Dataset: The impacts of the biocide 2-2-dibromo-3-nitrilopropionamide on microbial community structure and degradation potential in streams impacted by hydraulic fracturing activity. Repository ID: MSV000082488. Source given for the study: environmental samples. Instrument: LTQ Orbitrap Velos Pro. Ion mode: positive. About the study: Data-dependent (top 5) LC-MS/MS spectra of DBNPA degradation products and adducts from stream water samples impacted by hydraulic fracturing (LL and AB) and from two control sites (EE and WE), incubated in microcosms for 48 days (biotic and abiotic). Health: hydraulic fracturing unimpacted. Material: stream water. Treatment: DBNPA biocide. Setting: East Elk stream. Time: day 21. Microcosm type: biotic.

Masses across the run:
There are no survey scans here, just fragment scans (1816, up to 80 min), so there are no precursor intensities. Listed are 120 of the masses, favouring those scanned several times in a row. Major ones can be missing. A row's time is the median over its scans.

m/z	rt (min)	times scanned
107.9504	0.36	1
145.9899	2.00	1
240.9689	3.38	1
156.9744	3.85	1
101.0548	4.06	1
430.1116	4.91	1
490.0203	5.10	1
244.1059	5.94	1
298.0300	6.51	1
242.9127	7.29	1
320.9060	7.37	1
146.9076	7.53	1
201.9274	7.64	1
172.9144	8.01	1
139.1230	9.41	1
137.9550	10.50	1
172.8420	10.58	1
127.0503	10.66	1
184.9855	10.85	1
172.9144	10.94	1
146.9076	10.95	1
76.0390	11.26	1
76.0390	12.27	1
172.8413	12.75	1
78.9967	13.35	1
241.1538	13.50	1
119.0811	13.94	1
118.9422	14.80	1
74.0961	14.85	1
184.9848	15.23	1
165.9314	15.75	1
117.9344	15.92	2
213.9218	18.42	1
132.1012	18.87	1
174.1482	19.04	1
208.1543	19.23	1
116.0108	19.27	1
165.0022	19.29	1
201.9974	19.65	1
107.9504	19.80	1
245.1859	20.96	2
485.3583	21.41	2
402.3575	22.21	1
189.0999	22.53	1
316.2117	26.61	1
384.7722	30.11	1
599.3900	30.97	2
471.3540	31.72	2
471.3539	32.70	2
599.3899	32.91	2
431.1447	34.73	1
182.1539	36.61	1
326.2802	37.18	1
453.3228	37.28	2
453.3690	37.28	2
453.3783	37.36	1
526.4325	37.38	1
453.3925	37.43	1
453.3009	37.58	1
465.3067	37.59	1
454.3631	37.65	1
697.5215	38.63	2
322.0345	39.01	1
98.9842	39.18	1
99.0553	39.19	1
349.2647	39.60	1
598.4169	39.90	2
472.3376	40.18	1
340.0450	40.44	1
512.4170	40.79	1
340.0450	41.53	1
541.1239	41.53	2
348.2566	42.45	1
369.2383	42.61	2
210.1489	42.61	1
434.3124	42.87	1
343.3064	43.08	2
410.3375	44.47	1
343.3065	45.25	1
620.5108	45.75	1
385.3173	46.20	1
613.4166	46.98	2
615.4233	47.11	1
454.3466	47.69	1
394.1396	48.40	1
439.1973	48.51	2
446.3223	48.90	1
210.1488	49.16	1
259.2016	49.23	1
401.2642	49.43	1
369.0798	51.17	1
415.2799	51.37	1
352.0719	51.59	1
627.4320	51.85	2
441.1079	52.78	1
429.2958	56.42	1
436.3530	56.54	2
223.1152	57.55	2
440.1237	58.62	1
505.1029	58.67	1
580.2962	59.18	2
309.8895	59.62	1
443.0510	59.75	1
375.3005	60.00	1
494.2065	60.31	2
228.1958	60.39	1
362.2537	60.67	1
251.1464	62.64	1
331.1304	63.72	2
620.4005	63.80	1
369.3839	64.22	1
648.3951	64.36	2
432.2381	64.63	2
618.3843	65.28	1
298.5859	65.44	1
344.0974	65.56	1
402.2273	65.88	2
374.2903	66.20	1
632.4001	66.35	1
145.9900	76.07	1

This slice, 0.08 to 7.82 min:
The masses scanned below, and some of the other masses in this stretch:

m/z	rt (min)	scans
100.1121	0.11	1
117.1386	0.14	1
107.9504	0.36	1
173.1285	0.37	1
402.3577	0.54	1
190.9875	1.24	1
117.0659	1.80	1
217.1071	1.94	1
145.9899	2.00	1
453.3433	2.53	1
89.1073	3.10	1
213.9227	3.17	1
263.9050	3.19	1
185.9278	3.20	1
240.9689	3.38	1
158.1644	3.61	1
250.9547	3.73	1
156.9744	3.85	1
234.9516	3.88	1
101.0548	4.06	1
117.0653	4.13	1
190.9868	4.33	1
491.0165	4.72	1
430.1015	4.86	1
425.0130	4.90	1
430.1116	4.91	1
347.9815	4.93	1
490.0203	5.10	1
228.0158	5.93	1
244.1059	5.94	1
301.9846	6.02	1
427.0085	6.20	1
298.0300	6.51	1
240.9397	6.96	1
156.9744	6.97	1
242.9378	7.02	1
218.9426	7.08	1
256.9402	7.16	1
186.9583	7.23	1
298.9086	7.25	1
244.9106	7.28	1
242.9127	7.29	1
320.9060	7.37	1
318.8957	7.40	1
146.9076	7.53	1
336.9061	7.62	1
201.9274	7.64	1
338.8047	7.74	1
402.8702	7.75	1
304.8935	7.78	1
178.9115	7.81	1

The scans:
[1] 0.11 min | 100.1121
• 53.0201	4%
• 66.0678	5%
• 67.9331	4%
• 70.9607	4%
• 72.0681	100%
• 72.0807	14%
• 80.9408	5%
Ion formula C6H14N+; adduct and structure open. This ion alone may not settle the call. Some main peaks are unassigned, so the spectrum may be mixed.

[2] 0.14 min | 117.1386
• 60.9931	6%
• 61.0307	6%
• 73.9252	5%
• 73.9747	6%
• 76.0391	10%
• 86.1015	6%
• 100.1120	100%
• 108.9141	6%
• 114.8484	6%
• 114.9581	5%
Likely formula C6H16N2 ([M+H]+, ion C6H17N2+). Class: Organonitrogen compounds.
Peak assignments: 100.1120: C6H14N+ (loss of NH3)
Ranked candidates for C6H16N2 [M+H]+: 1,6-Hexanediamine, NCCCCCCN (47%) | 2-propan-2-ylpropane-1,3-diamine, CC(C)C(CN)CN (6%) | N',N'-diethylethane-1,2-diamine, CCN(CC)CCN (6%) | none of these (41%)

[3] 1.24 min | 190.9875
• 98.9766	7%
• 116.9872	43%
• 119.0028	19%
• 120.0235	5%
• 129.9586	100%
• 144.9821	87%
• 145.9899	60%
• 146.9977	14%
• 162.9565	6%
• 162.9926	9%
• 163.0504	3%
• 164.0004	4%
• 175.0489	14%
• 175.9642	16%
Likely iron adduct ion: FeC4H9NO4+.

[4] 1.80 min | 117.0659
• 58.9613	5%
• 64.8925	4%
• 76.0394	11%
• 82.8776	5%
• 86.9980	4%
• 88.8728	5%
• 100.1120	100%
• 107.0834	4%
Formula: undetermined. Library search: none.

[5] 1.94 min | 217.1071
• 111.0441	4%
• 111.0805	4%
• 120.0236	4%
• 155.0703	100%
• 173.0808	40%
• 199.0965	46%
Best ion formula, uncertain: C10H17O5+. The call may need more than this one scan.
Peak assignments: 199.0965: C10H15O4+ (loss of H2O) | 173.0808: C8H13O4+ (loss of C2H4O) | 155.0703: C8H11O3+ (loss of C2H6O2) | 111.0805: C7H11O+ (loss of C3H6O4)
Ranked candidates: bis(2-hydroxyethyl) hexanedioate, O=C(CCCCC(=O)OCCO)OCCO as [M+H-H2O]+ (10%) | Lactone G (AA-DEG), O=C1CCCCC(=O)OCCOCCO1 as [M+H]+ (10%) | 6-[2-(2-hydroxyethoxy)ethoxy]-6-oxohexanoic acid, O=C(O)CCCCC(=O)OCCOCCO as [M+H-H2O]+ (7%) | none of these (73%)

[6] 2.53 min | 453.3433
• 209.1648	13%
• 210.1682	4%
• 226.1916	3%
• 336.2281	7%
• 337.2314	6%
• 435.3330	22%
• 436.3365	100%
Mass differences fit H2O to 435.3330. Tentative formulas, best first: C23H49O8+, score 0.53. If right, neutral C23H48O8, [M+H]+. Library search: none.

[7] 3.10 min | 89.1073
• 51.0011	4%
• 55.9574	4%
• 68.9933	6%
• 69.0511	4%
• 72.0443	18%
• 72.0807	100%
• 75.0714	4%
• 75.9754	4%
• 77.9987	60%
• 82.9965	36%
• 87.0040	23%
Likely formula C4H12N2 ([M+H]+, ion C4H13N2+). Some main peaks are unassigned, so the spectrum may be mixed.

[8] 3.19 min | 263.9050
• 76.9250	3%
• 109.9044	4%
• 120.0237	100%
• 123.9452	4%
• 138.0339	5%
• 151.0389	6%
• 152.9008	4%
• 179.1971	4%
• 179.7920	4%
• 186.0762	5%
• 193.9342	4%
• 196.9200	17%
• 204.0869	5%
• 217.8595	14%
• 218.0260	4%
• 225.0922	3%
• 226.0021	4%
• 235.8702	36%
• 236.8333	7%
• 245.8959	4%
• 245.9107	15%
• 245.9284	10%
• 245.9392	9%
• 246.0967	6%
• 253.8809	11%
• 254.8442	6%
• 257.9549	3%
Reads as inorganic or metal-containing ion.

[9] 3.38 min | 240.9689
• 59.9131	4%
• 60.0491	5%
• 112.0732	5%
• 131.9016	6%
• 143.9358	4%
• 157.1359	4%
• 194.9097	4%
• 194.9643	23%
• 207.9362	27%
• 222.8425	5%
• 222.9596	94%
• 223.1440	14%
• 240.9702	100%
Reads as inorganic or metal-containing ion.

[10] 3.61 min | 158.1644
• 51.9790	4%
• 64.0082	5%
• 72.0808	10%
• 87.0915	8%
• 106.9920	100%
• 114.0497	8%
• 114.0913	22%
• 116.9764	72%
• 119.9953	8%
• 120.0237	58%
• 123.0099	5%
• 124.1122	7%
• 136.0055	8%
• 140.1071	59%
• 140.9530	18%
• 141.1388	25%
Best ion formula, uncertain: C8H20N3+. The call may need more than this one scan. Some main peaks are unassigned, so the spectrum may be mixed.

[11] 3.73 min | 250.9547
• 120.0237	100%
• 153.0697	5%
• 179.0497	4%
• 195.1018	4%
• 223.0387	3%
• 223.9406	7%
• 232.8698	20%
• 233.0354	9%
Reads as inorganic or metal-containing ion. A better scan would help confirm this.

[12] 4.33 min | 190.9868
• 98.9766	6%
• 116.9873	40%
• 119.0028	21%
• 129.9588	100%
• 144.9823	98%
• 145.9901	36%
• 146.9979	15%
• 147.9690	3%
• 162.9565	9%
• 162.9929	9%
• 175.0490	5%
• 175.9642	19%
Likely iron adduct ion: FeC4H9NO4+.

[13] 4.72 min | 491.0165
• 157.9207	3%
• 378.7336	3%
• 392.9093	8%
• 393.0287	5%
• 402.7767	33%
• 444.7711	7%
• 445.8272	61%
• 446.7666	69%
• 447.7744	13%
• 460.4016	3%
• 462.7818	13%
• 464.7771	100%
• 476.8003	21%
Reads as inorganic or metal-containing ion.

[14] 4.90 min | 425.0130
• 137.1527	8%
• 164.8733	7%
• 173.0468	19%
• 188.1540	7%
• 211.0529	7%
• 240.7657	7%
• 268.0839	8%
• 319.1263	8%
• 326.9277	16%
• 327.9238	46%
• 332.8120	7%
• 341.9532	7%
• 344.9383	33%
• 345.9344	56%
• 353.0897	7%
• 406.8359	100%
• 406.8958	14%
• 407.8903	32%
Reads as inorganic or metal-containing ion.

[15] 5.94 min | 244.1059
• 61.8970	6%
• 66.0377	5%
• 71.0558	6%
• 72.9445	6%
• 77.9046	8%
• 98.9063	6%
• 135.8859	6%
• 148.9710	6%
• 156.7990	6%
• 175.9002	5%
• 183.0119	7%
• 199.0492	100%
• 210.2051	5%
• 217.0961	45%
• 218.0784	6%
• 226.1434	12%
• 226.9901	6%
Mass differences fit HCN to 217.0961, C2H7N to 199.0492. Formula: undetermined. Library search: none.

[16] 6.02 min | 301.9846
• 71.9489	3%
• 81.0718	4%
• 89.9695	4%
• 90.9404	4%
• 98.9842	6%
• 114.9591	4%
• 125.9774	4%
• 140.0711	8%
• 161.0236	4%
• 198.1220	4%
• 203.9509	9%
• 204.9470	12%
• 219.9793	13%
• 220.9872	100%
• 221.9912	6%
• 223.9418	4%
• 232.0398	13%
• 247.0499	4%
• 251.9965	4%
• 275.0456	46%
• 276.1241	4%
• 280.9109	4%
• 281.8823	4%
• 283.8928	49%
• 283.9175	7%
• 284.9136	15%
Reads as inorganic or metal-containing ion.

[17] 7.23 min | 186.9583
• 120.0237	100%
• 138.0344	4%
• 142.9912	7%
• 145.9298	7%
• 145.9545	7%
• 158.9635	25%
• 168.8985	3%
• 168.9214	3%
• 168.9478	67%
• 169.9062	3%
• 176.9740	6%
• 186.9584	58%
Reads as inorganic or metal-containing ion.

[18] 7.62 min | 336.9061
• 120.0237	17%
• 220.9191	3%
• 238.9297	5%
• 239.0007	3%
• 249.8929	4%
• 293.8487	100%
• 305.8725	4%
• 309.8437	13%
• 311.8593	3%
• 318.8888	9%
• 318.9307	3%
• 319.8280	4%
Reads as inorganic or metal-containing ion.

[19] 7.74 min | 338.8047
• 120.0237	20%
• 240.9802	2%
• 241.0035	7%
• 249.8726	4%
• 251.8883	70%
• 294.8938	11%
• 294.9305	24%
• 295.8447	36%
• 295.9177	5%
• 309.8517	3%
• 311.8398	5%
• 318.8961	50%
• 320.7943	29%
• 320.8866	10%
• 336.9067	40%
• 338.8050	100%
Reads as inorganic or metal-containing ion.

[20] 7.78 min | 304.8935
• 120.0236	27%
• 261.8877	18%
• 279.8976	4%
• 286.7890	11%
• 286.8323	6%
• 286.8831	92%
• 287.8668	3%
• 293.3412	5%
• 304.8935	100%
Mass differences fit H2O to 286.8831, HNCO to 261.8877. Formula: undetermined. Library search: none.

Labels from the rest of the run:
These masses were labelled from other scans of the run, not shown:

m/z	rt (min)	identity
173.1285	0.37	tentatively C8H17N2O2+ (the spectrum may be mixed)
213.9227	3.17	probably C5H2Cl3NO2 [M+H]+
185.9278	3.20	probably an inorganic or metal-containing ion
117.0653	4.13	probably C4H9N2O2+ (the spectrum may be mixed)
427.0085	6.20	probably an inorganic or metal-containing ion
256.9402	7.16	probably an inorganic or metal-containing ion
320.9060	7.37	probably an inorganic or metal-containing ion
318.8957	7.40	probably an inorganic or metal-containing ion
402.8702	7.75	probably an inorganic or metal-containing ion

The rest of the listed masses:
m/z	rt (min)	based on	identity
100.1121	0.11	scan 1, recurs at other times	probably C6H14N+ (the spectrum may be mixed) (perhaps background, or a peak's tail)
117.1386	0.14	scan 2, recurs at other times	probably C6H16N2 [M+H]+ (perhaps background, or a peak's tail)
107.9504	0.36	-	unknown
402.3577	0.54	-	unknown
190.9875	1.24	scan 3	probably an iron adduct ion
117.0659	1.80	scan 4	unknown
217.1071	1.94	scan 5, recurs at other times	tentatively C10H17O5+ (perhaps background, or a peak's tail)
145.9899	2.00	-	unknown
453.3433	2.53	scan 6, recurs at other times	unknown (perhaps background, or a peak's tail)
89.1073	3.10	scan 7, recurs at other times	probably C4H12N2 [M+H]+ (the spectrum may be mixed) (perhaps background, or a peak's tail)
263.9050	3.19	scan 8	probably an inorganic or metal-containing ion
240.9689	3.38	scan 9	probably an inorganic or metal-containing ion
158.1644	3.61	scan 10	tentatively C8H20N3+ (the spectrum may be mixed)
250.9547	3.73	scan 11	probably an inorganic or metal-containing ion
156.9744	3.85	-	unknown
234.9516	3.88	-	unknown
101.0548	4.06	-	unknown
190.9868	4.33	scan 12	probably an iron adduct ion
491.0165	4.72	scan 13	probably an inorganic or metal-containing ion
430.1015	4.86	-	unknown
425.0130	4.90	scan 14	probably an inorganic or metal-containing ion
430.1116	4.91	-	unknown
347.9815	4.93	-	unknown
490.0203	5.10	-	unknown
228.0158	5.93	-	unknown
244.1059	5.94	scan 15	unknown
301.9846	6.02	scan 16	probably an inorganic or metal-containing ion
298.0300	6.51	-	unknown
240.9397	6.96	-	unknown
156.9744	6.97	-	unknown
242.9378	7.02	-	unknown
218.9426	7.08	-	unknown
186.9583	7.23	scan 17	probably an inorganic or metal-containing ion
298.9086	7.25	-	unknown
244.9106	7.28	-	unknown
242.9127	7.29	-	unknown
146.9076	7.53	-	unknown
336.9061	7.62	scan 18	probably an inorganic or metal-containing ion
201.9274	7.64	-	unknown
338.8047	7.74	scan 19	probably an inorganic or metal-containing ion
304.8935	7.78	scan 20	unknown
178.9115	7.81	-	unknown